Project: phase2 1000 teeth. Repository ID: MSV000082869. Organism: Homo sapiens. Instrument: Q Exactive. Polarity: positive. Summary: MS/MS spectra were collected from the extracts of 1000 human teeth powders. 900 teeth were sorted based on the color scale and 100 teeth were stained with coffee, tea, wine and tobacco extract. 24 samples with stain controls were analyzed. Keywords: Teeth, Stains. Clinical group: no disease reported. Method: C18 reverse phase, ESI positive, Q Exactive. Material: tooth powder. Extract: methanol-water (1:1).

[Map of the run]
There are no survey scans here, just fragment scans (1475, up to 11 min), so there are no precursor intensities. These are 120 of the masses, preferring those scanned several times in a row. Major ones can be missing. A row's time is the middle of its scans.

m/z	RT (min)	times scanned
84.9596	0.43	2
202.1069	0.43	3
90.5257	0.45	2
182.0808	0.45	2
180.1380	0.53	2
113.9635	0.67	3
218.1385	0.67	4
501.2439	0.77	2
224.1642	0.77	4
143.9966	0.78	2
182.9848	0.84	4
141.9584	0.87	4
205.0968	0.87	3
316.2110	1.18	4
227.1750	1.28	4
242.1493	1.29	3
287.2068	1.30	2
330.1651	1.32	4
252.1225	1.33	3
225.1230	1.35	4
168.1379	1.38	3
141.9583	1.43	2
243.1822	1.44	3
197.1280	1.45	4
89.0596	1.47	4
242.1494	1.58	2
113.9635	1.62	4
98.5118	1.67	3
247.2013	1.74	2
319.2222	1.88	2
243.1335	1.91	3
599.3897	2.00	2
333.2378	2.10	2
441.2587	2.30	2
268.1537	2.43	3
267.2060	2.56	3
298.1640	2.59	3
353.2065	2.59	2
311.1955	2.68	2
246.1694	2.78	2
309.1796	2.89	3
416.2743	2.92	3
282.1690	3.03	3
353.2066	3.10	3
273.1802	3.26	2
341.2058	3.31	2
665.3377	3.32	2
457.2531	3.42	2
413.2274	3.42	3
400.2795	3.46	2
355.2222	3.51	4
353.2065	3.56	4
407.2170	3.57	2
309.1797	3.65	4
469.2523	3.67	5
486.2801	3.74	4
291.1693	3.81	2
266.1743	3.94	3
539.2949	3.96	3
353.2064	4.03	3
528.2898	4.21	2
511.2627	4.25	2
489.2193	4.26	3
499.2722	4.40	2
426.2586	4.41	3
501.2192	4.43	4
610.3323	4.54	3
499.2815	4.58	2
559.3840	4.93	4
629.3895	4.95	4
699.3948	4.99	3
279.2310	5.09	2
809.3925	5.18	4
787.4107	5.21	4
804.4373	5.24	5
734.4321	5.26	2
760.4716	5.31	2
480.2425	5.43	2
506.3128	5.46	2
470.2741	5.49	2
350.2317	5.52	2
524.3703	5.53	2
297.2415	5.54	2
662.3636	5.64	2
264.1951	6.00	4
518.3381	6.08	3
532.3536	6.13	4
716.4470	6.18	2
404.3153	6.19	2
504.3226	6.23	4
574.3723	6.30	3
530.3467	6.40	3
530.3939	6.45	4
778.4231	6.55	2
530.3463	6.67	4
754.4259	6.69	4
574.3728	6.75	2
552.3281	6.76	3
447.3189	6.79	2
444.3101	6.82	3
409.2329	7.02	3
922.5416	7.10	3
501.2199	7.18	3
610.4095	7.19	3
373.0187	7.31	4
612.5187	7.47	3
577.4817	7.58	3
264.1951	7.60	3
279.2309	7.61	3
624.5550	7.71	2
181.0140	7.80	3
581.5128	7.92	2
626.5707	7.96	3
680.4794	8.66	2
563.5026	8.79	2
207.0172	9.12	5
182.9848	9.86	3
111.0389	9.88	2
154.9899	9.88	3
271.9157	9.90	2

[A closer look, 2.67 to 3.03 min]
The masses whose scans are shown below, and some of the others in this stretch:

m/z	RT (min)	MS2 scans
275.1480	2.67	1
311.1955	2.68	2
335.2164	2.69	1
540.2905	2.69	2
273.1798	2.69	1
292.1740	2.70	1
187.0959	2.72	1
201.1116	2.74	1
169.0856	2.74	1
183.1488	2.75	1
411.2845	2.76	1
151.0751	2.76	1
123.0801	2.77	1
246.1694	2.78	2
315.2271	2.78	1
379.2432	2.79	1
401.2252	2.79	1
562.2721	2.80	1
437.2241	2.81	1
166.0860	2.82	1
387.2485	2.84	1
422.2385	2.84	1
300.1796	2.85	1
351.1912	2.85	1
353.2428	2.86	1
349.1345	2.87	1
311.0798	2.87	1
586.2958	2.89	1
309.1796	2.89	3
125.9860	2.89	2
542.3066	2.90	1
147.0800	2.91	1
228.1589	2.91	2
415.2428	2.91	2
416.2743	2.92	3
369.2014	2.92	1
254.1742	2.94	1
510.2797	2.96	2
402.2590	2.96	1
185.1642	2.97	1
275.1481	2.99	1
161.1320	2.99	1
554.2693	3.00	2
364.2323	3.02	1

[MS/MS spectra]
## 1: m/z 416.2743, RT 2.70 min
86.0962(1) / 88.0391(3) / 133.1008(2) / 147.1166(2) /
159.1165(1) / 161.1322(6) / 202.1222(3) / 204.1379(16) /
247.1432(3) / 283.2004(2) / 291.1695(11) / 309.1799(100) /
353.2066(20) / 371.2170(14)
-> Losses from the precursor: C2H7N to 371.2170. Fragments with one fitting formula: 161.1322 C12H17+.

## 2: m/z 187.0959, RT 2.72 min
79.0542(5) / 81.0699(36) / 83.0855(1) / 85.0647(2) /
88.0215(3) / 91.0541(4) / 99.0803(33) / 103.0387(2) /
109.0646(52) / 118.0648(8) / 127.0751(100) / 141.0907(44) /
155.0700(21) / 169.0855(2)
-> Likely formula C9H14O4 ([M+H]+, ion C9H15O4+).
Assigned peaks:
  79.0542: C6H7+
  81.0699: C6H9+
  99.0803: C6H11O+
  109.0646: C7H9O+
  127.0751: C7H11O2+
  141.0907: C8H13O2+
  155.0700: C8H11O3+

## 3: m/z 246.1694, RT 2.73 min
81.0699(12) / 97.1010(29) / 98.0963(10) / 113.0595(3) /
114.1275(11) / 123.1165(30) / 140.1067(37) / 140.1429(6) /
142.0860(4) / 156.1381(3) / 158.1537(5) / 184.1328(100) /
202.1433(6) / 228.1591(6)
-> The ion is C12H24NO4+.
Assigned peaks:
  81.0699: C6H9+
  97.1010: C7H13+
  98.0963: C6H12N+
  114.1275: C7H16N+
  123.1165: C9H15+
  140.1067: C8H14NO+
  140.1429: C9H18N+
  158.1537: C9H20NO+
  184.1328: C10H18NO2+
  202.1433: C10H20NO3+
  228.1591: C12H22NO3+

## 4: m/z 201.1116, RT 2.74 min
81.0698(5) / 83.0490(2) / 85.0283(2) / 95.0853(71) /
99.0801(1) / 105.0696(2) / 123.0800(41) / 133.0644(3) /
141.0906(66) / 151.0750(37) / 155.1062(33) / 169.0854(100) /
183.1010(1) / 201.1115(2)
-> Likely formula C10H16O4 ([M+H]+, ion C10H17O4+).
Assigned peaks:
  81.0698: C6H9+
  95.0853: C7H11+
  123.0800: C8H11O+
  141.0906: C8H13O2+
  151.0750: C9H11O2+
  155.1062: C9H15O2+
  169.0854: C9H13O3+
  201.1115: C10H17O4+ (precursor)

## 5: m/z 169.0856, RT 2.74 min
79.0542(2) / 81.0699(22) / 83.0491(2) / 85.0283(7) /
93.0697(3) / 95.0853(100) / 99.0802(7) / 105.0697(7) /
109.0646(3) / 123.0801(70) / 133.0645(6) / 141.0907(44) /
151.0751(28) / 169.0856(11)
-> The ion is C9H13O3+.
Assigned peaks:
  81.0699: C6H9+
  85.0283: C4H5O2+
  95.0853: C7H11+
  99.0802: C6H11O+
  105.0697: C8H9+
  123.0801: C8H11O+
  133.0645: C9H9O+
  141.0907: C8H13O2+
  151.0751: C9H11O2+
  169.0856: C9H13O3+ (precursor)

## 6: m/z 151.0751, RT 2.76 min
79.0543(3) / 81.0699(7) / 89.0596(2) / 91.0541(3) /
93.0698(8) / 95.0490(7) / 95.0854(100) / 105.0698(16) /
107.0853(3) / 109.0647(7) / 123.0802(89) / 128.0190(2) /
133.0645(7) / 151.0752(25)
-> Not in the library, but it fragments like 4-Methylcatechol (Cc1ccc(O)c(O)c1) offset by +26.0157 = +C2H2. Likely C9H10O2, observed as [M+H]+. Reads as C2H2 more (two carbons and a double bond).
Assigned peaks:
  79.0543: C6H7+
  81.0699: C6H9+
  93.0698: C7H9+
  95.0490: C6H7O+
  95.0854: C7H11+
  105.0698: C8H9+
  107.0853: C8H11+
  109.0647: C7H9O+
  123.0802: C8H11O+
  133.0645: C9H9O+
  151.0752: C9H11O2+ (precursor)

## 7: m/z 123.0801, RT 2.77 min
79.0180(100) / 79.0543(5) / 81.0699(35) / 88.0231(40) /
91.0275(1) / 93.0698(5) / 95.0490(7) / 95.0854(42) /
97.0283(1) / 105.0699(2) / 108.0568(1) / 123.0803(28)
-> The ion is C8H11O+.
Assigned peaks:
  79.0180: C5H3O+
  79.0543: C6H7+
  81.0699: C6H9+
  93.0698: C7H9+
  95.0490: C6H7O+
  95.0854: C7H11+
  123.0803: C8H11O+ (precursor)

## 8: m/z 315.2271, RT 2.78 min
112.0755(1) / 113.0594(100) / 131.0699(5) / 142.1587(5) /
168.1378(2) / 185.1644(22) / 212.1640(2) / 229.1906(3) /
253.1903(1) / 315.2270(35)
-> Likely formula C16H30N2O4 ([M+H]+, ion C16H31N2O4+).
Assigned peaks:
  113.0594: C6H9O2+
  131.0699: C6H11O3+
  142.1587: C9H20N+
  185.1644: C10H21N2O+
  315.2270: C16H31N2O4+ (precursor)

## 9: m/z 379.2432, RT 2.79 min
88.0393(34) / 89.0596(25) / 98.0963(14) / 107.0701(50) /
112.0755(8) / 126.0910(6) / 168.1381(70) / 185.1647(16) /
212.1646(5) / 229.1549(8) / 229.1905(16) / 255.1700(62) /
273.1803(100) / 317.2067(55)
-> Likely formula C17H34N2O7 ([M+H]+, ion C17H35N2O7+). Likely class: Carboxylic acids and derivatives.
Assigned peaks:
  88.0393: C3H6NO2+
  89.0596: C4H9O2+
  98.0963: C6H12N+
  107.0701: C4H11O3+
  112.0755: C6H10NO+
  126.0910: C7H12NO+
  168.1381: C10H18NO+
  185.1647: C10H21N2O+
  212.1646: C12H22NO2+
  229.1549: C11H21N2O3+
  229.1905: C12H25N2O2+
  273.1803: C13H25N2O4+
  317.2067: C15H29N2O5+

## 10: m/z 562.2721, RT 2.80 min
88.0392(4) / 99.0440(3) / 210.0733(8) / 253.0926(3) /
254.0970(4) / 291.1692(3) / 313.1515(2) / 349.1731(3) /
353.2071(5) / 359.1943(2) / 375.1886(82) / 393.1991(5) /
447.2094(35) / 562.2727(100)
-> Likely formula C26H41N3O9 ([M+Na]+, ion C26H41N3NaO9+).
Assigned peaks:
  88.0392: C3H6NO2+
  210.0733: C8H13NNaO4+
  375.1886: C18H28N2NaO5+
  393.1991: C18H30N2NaO6+
  447.2094: C21H32N2NaO7+
  562.2727: C26H41N3NaO9+ (precursor)

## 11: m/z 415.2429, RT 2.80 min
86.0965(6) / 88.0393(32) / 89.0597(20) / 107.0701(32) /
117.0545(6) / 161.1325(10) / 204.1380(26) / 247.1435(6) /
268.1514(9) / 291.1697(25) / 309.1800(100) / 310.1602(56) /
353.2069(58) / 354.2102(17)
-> Tentative composition C20H35N2O7+. Another ion of the same compound would help confirm this.
Assigned peaks:
  86.0965: C5H12N+
  88.0393: C3H6NO2+
  89.0597: C4H9O2+
  107.0701: C4H11O3+
  117.0545: C5H9O3+
  161.1325: C12H17+
  204.1380: C13H18NO+
  309.1800: C16H25N2O4+
  353.2069: C18H29N2O5+

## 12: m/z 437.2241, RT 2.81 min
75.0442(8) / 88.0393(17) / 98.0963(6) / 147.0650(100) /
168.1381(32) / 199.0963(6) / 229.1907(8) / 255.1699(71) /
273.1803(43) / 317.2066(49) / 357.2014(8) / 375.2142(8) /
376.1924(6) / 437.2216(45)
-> Fragments with one fitting formula: 168.1381 C10H18NO+, 98.0963 C6H12N+, 88.0393 C3H6NO2+, 75.0442 C3H7O2+.

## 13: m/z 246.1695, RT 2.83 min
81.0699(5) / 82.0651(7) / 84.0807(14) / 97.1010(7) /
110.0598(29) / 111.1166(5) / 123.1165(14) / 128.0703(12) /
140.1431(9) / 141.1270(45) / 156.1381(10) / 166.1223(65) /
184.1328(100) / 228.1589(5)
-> The ion is C12H24NO4+.
Assigned peaks:
  81.0699: C6H9+
  82.0651: C5H8N+
  84.0807: C5H10N+
  97.1010: C7H13+
  110.0598: C6H8NO+
  111.1166: C8H15+
  123.1165: C9H15+
  128.0703: C6H10NO2+
  140.1431: C9H18N+
  141.1270: C9H17O+
  156.1381: C9H18NO+
  166.1223: C10H16NO+
  184.1328: C10H18NO2+
  228.1589: C12H22NO3+

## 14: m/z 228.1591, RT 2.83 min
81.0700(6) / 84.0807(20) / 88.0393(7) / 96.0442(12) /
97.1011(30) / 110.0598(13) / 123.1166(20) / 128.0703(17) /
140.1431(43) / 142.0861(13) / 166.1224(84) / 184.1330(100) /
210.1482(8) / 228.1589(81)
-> The ion is C12H22NO3+.
Assigned peaks:
  81.0700: C6H9+
  84.0807: C5H10N+
  88.0393: C3H6NO2+
  96.0442: C5H6NO+
  97.1011: C7H13+
  110.0598: C6H8NO+
  123.1166: C9H15+
  128.0703: C6H10NO2+
  140.1431: C9H18N+
  142.0861: C7H12NO2+
  166.1224: C10H16NO+
  184.1330: C10H18NO2+
  210.1482: C12H20NO2+
  228.1589: C12H22NO3+ (precursor)

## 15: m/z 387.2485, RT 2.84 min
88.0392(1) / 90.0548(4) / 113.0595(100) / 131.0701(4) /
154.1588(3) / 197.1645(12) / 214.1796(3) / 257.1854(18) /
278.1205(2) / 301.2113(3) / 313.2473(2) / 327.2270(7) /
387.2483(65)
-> Likely formula C19H34N2O6 ([M+H]+, ion C19H35N2O6+).
Assigned peaks:
  113.0595: C6H9O2+
  197.1645: C11H21N2O+
  257.1854: C13H25N2O3+
  327.2270: C17H31N2O4+
  387.2483: C19H35N2O6+ (precursor)

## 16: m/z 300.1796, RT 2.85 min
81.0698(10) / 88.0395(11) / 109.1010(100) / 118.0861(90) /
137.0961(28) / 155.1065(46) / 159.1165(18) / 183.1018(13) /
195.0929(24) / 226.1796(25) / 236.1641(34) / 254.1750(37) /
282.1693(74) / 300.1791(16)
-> The ion is C15H26NO5+.
Assigned peaks:
  81.0698: C6H9+
  88.0395: C3H6NO2+
  109.1010: C8H13+
  118.0861: C5H12NO2+
  137.0961: C9H13O+
  155.1065: C9H15O2+
  159.1165: C12H15+
  183.1018: C10H15O3+
  226.1796: C13H24NO2+
  236.1641: C14H22NO2+
  254.1750: C14H24NO3+
  282.1693: C15H24NO4+
  300.1791: C15H26NO5+ (precursor)

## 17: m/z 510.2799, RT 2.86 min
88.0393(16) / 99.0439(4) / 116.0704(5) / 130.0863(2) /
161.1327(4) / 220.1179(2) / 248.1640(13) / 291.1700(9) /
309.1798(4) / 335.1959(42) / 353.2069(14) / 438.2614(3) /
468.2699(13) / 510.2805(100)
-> Ranked ion formulas (unconfirmed): C25H40N3O8+, score 0.23. Losses from the precursor: C2H2O to 468.2699. Fragments with one fitting formula: 161.1327 C12H17+, 130.0863 C6H12NO2+, 116.0704 C5H10NO2+, 99.0439 C5H7O2+, 88.0393 C3H6NO2+.

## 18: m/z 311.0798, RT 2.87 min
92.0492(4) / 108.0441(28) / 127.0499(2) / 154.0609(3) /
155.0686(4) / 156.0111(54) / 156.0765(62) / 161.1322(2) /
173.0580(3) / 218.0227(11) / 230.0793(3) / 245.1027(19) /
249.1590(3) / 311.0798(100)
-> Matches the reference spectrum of Sulfadimethoxine. Formula C12H14N4O4S, ion [M+H]+, structure COc1cc(NS(=O)(=O)c2ccc(N)cc2)nc(OC)n1.
Assigned peaks:
  92.0492: C6H6N+ from *c1ccc(N)cc1
  108.0441: C6H6NO+
  127.0499: C5H7N2O2+
  154.0609: C6H8N3O2+ from *Nc1cc(OC)nc(OC)n1
  156.0111: C6H6NO2S+ from *S(=O)(=O)c1ccc(N)cc1
  156.0765: C6H10N3O2+ from *Nc1cc(OC)nc(OC)n1
  218.0227: C6H8N3O4S+ from *S(=O)(=O)Nc1cc(OC)nc(OC)n1
  245.1027: C12H13N4O2+
  311.0798: C12H15N4O4S+ (precursor)

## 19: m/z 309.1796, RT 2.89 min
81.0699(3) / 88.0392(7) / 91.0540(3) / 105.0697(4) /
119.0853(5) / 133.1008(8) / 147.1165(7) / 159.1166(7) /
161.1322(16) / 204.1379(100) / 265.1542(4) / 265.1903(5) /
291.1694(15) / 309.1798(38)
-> Formula only (level 4): ion C16H25N2O4+; adduct uncertain.
Assigned peaks:
  88.0392: C3H6NO2+
  119.0853: C9H11+
  133.1008: C10H13+
  147.1165: C11H15+
  159.1166: C12H15+
  161.1322: C12H17+
  204.1379: C13H18NO+
  265.1542: C14H21N2O3+
  265.1903: C15H25N2O2+
  291.1694: C16H23N2O3+
  309.1798: C16H25N2O4+ (precursor)

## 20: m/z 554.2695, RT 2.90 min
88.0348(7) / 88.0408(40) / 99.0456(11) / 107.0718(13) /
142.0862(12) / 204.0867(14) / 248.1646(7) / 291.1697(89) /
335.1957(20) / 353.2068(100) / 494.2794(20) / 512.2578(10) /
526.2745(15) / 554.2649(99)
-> Losses from the precursor: CO to 526.2745. Fragments with one fitting formula: 142.0862 C7H12NO2+.

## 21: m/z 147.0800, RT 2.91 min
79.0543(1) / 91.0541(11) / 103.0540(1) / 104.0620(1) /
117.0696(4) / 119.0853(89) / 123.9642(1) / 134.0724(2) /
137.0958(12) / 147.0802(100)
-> The ion is C10H11O+.
Assigned peaks:
  91.0541: C7H7+
  117.0696: C9H9+
  119.0853: C9H11+
  147.0802: C10H11O+ (precursor)

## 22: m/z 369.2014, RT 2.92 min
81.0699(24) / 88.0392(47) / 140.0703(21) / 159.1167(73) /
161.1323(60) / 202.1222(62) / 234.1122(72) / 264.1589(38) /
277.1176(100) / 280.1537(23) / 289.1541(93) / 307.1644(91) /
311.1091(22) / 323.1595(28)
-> Likely formula C18H28N2O6 ([M+H]+, ion C18H29N2O6+).
Assigned peaks:
  81.0699: C6H9+
  88.0392: C3H6NO2+
  140.0703: C7H10NO2+
  159.1167: C12H15+
  161.1323: C12H17+
  202.1222: C13H16NO+
  234.1122: C13H16NO3+
  264.1589: C15H22NO3+
  280.1537: C15H22NO4+
  289.1541: C16H21N2O3+
  307.1644: C16H23N2O4+
  323.1595: C16H23N2O5+

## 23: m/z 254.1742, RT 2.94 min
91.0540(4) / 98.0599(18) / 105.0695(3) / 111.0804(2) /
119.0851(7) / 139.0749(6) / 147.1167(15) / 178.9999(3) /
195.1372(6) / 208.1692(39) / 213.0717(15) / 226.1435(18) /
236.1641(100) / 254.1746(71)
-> Likely formula C14H23NO3 ([M+H]+, ion C14H24NO3+).
Assigned peaks:
  91.0540: C7H7+
  98.0599: C5H8NO+
  119.0851: C9H11+
  139.0749: C8H11O2+
  147.1167: C11H15+
  195.1372: C12H19O2+
  208.1692: C13H22NO+
  226.1435: C12H20NO3+
  236.1641: C14H22NO2+
  254.1746: C14H24NO3+ (precursor)
Possible structures for C14H23NO3 [M+H]+ (probability):
  8% CC(C)C1CC(C2CC(C(C)C)C(=O)O2)NC1=O
  4% Myxofacycline B, CCCCCCCc1cc(CCCC(=O)O)no1
  88% none of these

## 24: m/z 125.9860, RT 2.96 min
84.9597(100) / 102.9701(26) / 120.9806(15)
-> Reads as calcium adduct ion (CaC3H4NO2+).

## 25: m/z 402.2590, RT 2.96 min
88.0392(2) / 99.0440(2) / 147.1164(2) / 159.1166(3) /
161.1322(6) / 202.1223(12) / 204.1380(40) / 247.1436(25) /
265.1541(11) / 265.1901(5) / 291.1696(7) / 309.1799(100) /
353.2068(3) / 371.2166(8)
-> Tentative composition C19H36N3O6+. This scan alone may not settle the call.
Assigned peaks:
  161.1322: C12H17+
  202.1223: C13H16NO+
  204.1380: C13H18NO+
  265.1901: C15H25N2O2+
  291.1696: C16H23N2O3+
  309.1799: C16H25N2O4+
  371.2166: C18H31N2O6+

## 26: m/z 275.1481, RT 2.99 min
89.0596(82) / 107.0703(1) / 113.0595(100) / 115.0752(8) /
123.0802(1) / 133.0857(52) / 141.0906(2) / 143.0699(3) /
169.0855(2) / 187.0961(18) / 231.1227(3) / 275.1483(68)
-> The ion is C13H23O6+.
Assigned peaks:
  89.0596: C4H9O2+
  113.0595: C6H9O2+
  115.0752: C6H11O2+
  133.0857: C6H13O3+
  187.0961: C9H15O4+
  275.1483: C13H23O6+ (precursor)

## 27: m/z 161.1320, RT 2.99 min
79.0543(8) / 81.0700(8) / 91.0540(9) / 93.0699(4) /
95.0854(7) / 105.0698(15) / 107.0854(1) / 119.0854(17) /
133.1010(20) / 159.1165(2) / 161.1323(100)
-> The ion is C12H17+.
Assigned peaks:
  79.0543: C6H7+
  81.0700: C6H9+
  91.0540: C7H7+
  93.0699: C7H9+
  95.0854: C7H11+
  105.0698: C8H9+
  107.0854: C8H11+
  119.0854: C9H11+
  133.1010: C10H13+
  161.1323: C12H17+ (precursor)

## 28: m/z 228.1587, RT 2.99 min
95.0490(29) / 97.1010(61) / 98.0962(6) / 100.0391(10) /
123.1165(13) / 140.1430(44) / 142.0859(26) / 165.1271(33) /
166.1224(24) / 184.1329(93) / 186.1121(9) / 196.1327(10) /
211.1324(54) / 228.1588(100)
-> The ion is C12H22NO3+.
Assigned peaks:
  95.0490: C6H7O+
  97.1010: C7H13+
  98.0962: C6H12N+
  100.0391: C4H6NO2+
  123.1165: C9H15+
  140.1430: C9H18N+
  142.0859: C7H12NO2+
  165.1271: C11H17O+
  166.1224: C10H16NO+
  184.1329: C10H18NO2+
  186.1121: C9H16NO3+
  196.1327: C11H18NO2+
  211.1324: C12H19O3+
  228.1588: C12H22NO3+ (precursor)

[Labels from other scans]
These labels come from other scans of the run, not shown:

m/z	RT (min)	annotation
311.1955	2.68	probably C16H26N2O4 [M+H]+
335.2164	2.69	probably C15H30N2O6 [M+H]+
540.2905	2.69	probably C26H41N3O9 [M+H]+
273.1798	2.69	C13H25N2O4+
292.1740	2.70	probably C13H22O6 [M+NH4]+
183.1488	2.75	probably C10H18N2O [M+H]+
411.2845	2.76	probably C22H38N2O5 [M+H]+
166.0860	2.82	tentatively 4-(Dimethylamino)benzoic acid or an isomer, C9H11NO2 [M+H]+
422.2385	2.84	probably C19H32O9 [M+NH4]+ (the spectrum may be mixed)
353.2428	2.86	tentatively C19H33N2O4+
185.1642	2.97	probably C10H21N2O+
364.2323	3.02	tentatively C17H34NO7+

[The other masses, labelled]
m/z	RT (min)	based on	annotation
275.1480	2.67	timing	probably [M+H]+ of the molecule that gives 292.1740 (C13H22O6)
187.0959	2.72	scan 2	probably C9H14O4 [M+H]+
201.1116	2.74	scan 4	probably C10H16O4 [M+H]+
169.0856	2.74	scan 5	C9H13O3+
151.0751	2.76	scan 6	probably C9H10O2 [M+H]+
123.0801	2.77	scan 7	C8H11O+
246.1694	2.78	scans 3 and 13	C12H24NO4+
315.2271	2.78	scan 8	probably C16H30N2O4 [M+H]+
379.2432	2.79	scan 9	probably C17H34N2O7 [M+H]+
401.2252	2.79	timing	probably [M+Na]+ of the molecule that gives 379.2432 (C17H34N2O7)
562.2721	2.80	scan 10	probably C26H41N3O9 [M+Na]+
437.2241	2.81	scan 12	unassigned
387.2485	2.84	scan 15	probably C19H34N2O6 [M+H]+
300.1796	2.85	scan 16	C15H26NO5+
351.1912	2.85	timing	probably [M+H-H2O]+ of the molecule that gives 369.2014 (C18H28N2O6)
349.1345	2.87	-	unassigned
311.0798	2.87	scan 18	putatively Sulfadimethoxine, C12H14N4O4S [M+H]+, often an added standard
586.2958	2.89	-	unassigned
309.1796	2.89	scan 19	C16H25N2O4+
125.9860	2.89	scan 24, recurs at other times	probably a calcium adduct ion (perhaps background, or a peak's tail)
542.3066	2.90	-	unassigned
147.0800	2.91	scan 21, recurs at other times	C10H11O+ (perhaps background, or a peak's tail)
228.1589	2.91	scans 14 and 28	C12H22NO3+
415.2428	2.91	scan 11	tentatively C20H35N2O7+
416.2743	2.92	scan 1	unassigned
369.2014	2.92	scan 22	probably C18H28N2O6 [M+H]+
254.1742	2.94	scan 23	probably C14H23NO3 [M+H]+
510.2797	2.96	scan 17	unassigned
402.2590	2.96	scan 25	tentatively C19H36N3O6+
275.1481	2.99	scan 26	C13H23O6+
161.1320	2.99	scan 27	C12H17+
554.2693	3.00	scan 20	unassigned

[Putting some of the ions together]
- At 2.70 min, 2 masses probably come from one molecule, C13H22O6: 292.1740 [M+NH4]+ and 275.1480 [M+H]+.
- At 2.79 min, 2 masses probably come from one molecule, C17H34N2O7: 379.2432 [M+H]+ and 401.2252 [M+Na]+.
- At 2.92 min, 2 masses probably come from one molecule, C18H28N2O6: 369.2014 [M+H]+ and 351.1912 [M+H-H2O]+.